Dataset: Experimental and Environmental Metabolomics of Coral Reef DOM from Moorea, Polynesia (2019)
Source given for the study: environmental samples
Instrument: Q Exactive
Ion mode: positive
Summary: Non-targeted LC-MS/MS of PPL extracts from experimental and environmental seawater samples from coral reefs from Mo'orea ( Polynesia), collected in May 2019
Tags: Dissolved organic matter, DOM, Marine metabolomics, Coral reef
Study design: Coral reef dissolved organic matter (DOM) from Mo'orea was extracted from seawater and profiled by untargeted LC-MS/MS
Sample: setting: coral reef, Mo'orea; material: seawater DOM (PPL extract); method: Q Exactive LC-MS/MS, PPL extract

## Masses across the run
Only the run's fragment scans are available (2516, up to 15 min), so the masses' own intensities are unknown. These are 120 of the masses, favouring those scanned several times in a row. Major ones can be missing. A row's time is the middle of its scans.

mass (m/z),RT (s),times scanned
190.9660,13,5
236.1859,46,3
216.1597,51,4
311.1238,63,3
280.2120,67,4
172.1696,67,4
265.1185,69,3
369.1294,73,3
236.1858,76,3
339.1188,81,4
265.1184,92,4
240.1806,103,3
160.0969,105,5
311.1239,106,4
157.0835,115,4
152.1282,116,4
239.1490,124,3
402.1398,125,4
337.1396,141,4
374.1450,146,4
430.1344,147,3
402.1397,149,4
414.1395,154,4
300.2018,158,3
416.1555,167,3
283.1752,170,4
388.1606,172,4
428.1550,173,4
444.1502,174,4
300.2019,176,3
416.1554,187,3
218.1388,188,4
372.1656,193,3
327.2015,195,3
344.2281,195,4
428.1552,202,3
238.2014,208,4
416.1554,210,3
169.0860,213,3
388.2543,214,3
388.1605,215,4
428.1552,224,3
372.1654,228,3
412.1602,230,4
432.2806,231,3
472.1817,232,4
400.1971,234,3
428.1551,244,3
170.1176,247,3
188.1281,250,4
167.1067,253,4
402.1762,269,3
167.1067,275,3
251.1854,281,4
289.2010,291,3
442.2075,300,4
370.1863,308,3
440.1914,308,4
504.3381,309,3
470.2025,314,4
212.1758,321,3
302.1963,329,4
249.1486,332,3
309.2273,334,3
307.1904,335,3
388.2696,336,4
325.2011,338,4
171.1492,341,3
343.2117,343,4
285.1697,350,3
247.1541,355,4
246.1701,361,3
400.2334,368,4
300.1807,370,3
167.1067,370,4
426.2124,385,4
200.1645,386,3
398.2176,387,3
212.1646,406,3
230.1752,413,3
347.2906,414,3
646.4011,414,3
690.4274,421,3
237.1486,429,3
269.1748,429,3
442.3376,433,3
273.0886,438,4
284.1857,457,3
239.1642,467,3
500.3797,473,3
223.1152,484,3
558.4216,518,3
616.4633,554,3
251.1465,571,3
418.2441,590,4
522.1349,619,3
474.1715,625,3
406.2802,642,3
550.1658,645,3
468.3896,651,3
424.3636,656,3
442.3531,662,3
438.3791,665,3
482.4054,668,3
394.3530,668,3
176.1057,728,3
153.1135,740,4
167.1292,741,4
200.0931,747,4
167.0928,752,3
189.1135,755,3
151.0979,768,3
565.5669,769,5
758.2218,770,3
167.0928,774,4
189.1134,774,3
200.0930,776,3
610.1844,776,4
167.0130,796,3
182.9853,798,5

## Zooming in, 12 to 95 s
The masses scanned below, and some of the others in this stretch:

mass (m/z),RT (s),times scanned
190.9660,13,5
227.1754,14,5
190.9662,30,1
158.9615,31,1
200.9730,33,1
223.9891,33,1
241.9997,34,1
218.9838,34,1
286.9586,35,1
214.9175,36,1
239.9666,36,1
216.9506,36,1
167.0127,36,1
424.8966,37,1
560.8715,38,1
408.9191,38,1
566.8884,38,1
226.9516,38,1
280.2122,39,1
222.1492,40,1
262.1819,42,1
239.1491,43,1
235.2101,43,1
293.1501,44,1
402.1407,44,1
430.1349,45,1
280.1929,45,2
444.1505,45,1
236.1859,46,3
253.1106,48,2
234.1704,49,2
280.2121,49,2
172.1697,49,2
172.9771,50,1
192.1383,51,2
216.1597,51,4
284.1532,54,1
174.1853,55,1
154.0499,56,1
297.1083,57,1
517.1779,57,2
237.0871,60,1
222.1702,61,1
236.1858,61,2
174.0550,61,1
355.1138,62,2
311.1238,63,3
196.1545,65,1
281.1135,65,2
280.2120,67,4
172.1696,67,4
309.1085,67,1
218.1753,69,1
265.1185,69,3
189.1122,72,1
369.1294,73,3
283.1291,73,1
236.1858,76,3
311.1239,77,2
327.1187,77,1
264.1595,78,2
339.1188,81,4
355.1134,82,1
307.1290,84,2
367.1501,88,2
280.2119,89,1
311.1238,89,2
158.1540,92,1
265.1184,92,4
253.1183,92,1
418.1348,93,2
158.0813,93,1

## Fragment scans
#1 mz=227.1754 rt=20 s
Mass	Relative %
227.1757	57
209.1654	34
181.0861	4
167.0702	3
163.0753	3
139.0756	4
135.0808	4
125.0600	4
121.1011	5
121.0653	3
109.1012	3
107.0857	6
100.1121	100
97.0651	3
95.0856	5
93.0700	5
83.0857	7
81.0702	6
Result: Composition C12H23N2O2+; not identified further. A better scan would help confirm this. Estimated probability 0.95.
Peak formulas, by exact mass: 81.0702 C6H9+; 83.0857 C6H11+; 93.0700 C7H9+; 95.0856 C7H11+; 100.1121 C6H14N+; 107.0857 C8H11+; 135.0808 C9H11O+; 139.0756 C8H11O2+; 209.1654 C12H21N2O+; 227.1757 precursor

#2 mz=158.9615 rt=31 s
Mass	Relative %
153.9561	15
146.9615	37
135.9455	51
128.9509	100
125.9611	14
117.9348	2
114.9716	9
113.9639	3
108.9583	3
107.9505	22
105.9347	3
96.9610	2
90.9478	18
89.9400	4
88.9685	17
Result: Reads as salt cluster ion. Estimated probability 0.80.

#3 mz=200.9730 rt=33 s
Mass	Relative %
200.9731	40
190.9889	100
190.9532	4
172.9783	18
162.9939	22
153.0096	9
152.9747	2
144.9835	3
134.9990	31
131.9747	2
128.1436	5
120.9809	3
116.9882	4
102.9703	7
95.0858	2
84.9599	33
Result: Likely calcium adduct ion: CaC8H3NO3+. Estimated probability 0.93.

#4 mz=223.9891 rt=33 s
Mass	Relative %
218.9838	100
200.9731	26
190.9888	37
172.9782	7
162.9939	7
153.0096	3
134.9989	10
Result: Reads as metal adduct ion. Estimated probability 0.58.

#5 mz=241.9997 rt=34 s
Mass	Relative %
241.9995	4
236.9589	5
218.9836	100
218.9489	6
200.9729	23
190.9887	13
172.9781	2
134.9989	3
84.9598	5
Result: Reads as inorganic or metal-containing ion. Estimated probability 0.80.

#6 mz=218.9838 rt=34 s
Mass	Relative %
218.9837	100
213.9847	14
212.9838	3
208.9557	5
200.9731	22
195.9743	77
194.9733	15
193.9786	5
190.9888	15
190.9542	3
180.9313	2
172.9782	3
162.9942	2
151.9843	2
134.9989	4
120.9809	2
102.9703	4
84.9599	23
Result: Reads as inorganic or metal-containing ion. Estimated probability 0.80.

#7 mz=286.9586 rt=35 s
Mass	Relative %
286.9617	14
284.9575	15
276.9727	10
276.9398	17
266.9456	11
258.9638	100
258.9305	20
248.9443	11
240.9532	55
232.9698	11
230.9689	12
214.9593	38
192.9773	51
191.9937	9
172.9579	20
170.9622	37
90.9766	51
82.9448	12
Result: Reads as inorganic or metal-containing ion. Estimated probability 0.80.

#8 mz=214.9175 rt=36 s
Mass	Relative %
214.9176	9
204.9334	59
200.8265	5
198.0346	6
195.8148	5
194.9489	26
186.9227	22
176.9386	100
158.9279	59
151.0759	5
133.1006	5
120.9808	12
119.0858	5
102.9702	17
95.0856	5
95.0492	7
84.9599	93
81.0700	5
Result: Reads as inorganic or metal-containing ion. Estimated probability 0.80.

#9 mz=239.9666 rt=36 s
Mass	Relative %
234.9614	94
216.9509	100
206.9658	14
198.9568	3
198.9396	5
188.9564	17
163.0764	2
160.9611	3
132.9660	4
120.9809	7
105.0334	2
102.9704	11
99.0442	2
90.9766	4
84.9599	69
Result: Reads as inorganic or metal-containing ion. Estimated probability 0.80.

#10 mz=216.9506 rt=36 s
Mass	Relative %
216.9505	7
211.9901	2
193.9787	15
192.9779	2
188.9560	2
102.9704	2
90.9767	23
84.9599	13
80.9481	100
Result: Reads as inorganic or metal-containing ion. Estimated probability 0.80.

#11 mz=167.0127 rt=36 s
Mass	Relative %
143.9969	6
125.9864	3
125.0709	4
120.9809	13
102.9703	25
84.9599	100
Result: Reads as inorganic or metal-containing ion. Estimated probability 0.80.

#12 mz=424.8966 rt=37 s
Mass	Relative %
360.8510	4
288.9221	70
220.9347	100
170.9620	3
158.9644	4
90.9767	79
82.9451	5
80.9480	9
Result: Reads as inorganic or metal-containing ion. A better scan would help confirm this. Estimated probability 0.78.

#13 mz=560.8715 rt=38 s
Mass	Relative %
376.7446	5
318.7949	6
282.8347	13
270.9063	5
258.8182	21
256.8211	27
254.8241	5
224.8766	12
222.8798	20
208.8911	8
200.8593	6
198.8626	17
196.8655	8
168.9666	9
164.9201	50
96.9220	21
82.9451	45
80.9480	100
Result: Reads as inorganic or metal-containing ion. Estimated probability 0.80.

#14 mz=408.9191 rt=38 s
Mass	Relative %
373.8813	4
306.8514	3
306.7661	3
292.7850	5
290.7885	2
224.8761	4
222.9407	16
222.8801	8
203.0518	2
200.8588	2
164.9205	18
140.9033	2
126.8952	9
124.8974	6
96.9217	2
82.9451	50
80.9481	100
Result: Reads as inorganic or metal-containing ion. Estimated probability 0.80.

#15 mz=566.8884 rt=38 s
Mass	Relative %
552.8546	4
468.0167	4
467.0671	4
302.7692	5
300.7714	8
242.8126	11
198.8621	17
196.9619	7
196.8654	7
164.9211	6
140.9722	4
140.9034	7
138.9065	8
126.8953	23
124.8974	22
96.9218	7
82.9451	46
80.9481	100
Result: Reads as salt cluster ion. Estimated probability 0.80.

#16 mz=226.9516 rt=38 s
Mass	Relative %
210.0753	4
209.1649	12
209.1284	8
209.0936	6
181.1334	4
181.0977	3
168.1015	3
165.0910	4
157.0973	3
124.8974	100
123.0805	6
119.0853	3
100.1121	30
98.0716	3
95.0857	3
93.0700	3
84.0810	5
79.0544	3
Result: Reads as salt cluster ion. A better scan would help confirm this. Estimated probability 0.95.

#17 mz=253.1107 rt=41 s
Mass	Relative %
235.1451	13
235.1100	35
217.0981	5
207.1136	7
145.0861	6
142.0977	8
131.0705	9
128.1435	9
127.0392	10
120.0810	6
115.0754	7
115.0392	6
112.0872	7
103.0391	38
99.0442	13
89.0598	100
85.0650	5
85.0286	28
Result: Fragments with one fitting formula: 145.0861 C7H13O3+, 142.0977 C6H12N3O+, 131.0705 C6H11O3+, 120.0810 C8H10N+, 115.0754 C6H11O2+, 112.0872 C5H10N3+, 103.0391 C4H7O3+, 89.0598 C4H9O2+, 85.0650 C5H9O+.

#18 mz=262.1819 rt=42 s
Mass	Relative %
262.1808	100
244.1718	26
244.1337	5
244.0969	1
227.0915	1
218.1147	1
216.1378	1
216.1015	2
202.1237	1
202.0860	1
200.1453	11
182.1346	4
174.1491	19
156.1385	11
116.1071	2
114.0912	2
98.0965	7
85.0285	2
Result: Precursor loses H2O to 244.1718. Fragments with one fitting formula: 174.1491 C9H20NO2+, 156.1385 C9H18NO+, 116.1071 C6H14NO+, 114.0912 C6H12NO+, 98.0965 C6H12N+, 85.0285 C4H5O2+.

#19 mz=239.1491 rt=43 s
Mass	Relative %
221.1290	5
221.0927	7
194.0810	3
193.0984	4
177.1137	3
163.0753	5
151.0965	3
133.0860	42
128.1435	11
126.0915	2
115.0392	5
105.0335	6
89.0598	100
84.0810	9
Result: [M+H]+ of C10H22O6, probably pentaethylene glycol, OCCOCCOCCOCCOCCO. Estimated probability 0.82. Likely class: Organooxygen compounds.
Peak formulas, by exact mass: 89.0598 C4H9O2+ (piece *CCOCCO); 105.0335 C7H5O+; 115.0392 C5H7O3+; 133.0860 C6H13O3+ (piece *CCOCCOCCO)
Structure candidates for C10H22O6 [M+H]+, most likely first: pentaethylene glycol, OCCOCCOCCOCCOCCO (0.82); not listed (0.18)

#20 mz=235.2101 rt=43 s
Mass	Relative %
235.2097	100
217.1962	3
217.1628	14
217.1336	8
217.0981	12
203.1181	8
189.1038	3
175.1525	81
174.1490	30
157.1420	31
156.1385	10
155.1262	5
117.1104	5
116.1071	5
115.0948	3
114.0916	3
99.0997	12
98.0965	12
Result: Composition C12H28NO3+; not identified further. The selected precursor is its M+1 isotope peak.

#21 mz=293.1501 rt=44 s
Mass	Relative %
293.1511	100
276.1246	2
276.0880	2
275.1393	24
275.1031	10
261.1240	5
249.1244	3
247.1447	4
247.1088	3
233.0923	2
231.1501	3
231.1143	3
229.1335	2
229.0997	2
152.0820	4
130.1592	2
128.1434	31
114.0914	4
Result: Best ion formula, uncertain: C15H21N2O4+.

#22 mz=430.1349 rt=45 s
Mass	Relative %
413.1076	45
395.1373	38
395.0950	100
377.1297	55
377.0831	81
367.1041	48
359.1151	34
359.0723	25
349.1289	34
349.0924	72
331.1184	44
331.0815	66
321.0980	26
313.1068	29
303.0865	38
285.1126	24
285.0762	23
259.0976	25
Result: Likely formula C18H20O11 ([M+NH4]+, ion C18H24NO11+). Estimated probability 0.94.
Peak formulas, by exact mass: 259.0976 C15H15O4+; 285.0762 C16H13O5+; 285.1126 C17H17O4+; 303.0865 C16H15O6+; 321.0980 C16H17O7+; 331.0815 C17H15O7+; 349.0924 C17H17O8+; 413.1076 C18H21O11+

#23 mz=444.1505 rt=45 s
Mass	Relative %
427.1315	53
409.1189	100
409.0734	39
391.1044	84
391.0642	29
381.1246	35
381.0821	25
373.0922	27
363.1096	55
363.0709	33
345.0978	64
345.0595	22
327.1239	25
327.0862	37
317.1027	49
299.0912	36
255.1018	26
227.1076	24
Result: Likely formula C19H22O11 ([M+NH4]+, ion C19H26NO11+). Estimated probability 0.94.
Peak formulas, by exact mass: 227.1076 C15H15O2+; 255.1018 C16H15O3+; 299.0912 C17H15O5+; 317.1027 C17H17O6+; 327.0862 C18H15O6+; 345.0978 C18H17O7+; 363.0709 C17H15O9+; 373.0922 C19H17O8+; 381.0821 C17H17O10+

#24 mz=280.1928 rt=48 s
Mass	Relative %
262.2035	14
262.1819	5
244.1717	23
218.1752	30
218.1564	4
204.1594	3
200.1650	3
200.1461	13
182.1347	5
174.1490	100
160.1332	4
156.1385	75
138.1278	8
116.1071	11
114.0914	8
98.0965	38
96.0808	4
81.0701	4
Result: Best ion formula, uncertain: C13H28NO5+. The selected precursor is its M+2 isotope peak. Estimated probability 0.52.

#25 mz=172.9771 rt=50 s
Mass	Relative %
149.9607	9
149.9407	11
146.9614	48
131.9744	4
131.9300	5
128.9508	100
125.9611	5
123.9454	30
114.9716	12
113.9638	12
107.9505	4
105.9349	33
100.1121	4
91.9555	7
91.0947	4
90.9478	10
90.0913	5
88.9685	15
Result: Reads as inorganic or metal-containing ion. Estimated probability 0.80.

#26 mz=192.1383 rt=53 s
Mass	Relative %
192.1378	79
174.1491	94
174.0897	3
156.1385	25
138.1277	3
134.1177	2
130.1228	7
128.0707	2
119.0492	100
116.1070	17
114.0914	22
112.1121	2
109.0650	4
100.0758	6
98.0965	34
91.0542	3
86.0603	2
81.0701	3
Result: [M+H]+ of C12H17NO; a weak lead is DEET, CCN(CC)C(=O)c1cccc(C)c1 or something close to it. Estimated probability 0.60. Likely class: Benzene and substituted derivatives.
Peak formulas, by exact mass: 98.0965 C6H12N+; 100.0758 C5H10NO+; 114.0914 C6H12NO+; 116.1070 C6H14NO+; 119.0492 C8H7O+; 192.1378 precursor
Structure candidates for C12H17NO [M+H]+, most likely first: DEET, CCN(CC)C(=O)c1cccc(C)c1 (0.40); N,N-diethyl-4-methylbenzamide, CCN(CC)C(=O)c1ccc(C)cc1 (0.08); not listed (0.52)

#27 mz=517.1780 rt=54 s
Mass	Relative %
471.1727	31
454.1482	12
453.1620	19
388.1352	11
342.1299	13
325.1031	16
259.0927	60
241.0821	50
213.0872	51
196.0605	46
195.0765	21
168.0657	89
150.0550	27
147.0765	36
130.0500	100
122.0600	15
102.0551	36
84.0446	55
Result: Best ion formula, uncertain: C20H29N4O12+. Estimated probability 0.80. Likely class: Carboxylic acids and derivatives.
Peak formulas, by exact mass: 84.0446 C4H6NO+; 102.0551 C4H8NO2+; 122.0600 C7H8NO+; 130.0500 C5H8NO3+; 147.0765 C5H11N2O3+; 150.0550 C8H8NO2+; 168.0657 C8H10NO3+; 195.0765 C9H11N2O3+; 196.0605 C9H10NO4+; 213.0872 C9H13N2O4+; 241.0821 C10H13N2O5+; 259.0927 C10H15N2O6+; 325.1031 C14H17N2O7+; 342.1299 C14H20N3O7+; 388.1352 C15H22N3O9+; 453.1620 C19H25N4O9+; 471.1727 C19H27N4O10+

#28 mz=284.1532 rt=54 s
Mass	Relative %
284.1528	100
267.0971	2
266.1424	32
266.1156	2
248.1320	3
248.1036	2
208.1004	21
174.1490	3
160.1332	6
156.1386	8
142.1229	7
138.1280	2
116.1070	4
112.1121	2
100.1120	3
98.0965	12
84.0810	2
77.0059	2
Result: Best ion formula, uncertain: C11H26NO5S+. Estimated probability 0.88.
Peak formulas, by exact mass: 77.0059 C2H5OS+; 84.0810 C5H10N+; 98.0965 C6H12N+; 100.1120 C6H14N+; 112.1121 C7H14N+; 116.1070 C6H14NO+; 138.1280 C9H16N+; 142.1229 C8H16NO+; 156.1386 C9H18NO+; 160.1332 C8H18NO2+; 174.1490 C9H20NO2+; 208.1004 C8H18NO3S+; 248.1320 C11H22NO3S+; 266.1424 C11H24NO4S+; 284.1528 precursor

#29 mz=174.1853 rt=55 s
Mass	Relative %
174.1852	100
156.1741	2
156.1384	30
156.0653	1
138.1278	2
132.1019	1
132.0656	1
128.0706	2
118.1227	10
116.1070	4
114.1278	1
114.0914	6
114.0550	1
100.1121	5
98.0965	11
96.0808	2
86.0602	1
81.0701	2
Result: Likely formula C10H23NO ([M+H]+, ion C10H24NO+).

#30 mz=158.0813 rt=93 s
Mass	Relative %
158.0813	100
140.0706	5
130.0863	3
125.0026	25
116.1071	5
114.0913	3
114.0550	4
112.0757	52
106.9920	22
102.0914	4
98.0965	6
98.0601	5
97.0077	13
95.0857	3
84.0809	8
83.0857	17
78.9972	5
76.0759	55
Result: Composition C7H12NO3+; not identified further. Estimated probability 0.98.
Peak formulas, by exact mass: 76.0759 C3H10NO+; 83.0857 C6H11+; 84.0809 C5H10N+; 98.0601 C5H8NO+; 102.0914 C5H12NO+; 112.0757 C6H10NO+; 114.0550 C5H8NO2+; 114.0913 C6H12NO+; 130.0863 C6H12NO2+; 140.0706 C7H10NO2+; 158.0813 precursor

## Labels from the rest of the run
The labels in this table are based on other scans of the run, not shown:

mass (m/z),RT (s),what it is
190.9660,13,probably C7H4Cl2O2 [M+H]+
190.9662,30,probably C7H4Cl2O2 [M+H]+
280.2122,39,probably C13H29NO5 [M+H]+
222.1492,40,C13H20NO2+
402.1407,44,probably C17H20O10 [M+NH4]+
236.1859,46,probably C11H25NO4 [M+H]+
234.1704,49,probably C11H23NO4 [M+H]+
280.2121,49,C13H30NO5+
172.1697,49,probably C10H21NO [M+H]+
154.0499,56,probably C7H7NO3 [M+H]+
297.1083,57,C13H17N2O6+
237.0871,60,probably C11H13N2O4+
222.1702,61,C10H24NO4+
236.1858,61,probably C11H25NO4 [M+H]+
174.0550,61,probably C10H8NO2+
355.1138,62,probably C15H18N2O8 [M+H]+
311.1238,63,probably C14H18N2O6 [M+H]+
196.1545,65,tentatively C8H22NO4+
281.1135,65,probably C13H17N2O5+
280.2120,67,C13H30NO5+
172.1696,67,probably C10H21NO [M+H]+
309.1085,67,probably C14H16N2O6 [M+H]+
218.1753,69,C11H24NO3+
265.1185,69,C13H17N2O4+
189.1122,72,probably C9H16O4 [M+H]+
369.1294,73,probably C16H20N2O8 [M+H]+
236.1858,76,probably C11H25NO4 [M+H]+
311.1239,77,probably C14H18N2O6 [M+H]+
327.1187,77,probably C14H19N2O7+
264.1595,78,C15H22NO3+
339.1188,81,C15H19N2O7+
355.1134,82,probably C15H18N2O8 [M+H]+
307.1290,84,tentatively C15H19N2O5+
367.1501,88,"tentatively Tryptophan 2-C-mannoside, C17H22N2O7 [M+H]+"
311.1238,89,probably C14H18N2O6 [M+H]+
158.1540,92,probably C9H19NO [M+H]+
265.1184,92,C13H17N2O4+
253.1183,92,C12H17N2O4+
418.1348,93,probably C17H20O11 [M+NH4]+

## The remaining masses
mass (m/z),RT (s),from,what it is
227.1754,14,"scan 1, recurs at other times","probably C12H23N2O2+ (perhaps background, or a peak's tail)"
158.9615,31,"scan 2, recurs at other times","probably a salt cluster ion (perhaps background, or a peak's tail)"
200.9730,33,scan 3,probably a calcium adduct ion
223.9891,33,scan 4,probably a metal adduct ion
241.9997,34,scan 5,probably an inorganic or metal-containing ion
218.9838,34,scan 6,probably an inorganic or metal-containing ion
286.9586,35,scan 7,probably an inorganic or metal-containing ion
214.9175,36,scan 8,probably an inorganic or metal-containing ion
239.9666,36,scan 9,probably an inorganic or metal-containing ion
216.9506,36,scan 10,probably an inorganic or metal-containing ion
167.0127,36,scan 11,probably an inorganic or metal-containing ion
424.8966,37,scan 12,probably an inorganic or metal-containing ion
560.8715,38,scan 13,probably an inorganic or metal-containing ion
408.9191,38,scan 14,probably an inorganic or metal-containing ion
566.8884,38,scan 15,probably a salt cluster ion
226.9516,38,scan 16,probably a salt cluster ion
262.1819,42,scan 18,not assigned
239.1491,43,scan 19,"likely pentaethylene glycol, C10H22O6 [M+H]+, usually a lab contaminant"
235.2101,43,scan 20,perhaps an isotope peak of C12H28NO3+
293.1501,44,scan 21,tentatively C15H21N2O4+
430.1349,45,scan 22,probably C18H20O11 [M+NH4]+
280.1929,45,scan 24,perhaps an isotope peak of C13H28NO5+
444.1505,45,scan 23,probably C19H22O11 [M+NH4]+
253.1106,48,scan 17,not assigned
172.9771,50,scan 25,probably an inorganic or metal-containing ion
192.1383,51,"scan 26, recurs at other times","tentatively DEET or an isomer, C12H17NO [M+H]+ (perhaps background, or a peak's tail)"
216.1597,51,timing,probably [M+H-H2O]+ of the molecule that gives 234.1704 (C11H23NO4)
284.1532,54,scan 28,tentatively C11H26NO5S+
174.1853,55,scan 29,probably C10H23NO [M+H]+
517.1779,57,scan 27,tentatively C20H29N4O12+
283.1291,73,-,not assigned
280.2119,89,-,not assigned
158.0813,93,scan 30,C7H12NO3+

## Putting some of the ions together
- At 49 s, 2 masses probably come from one molecule, C11H23NO4: 234.1704 [M+H]+ and 216.1597 [M+H-H2O]+.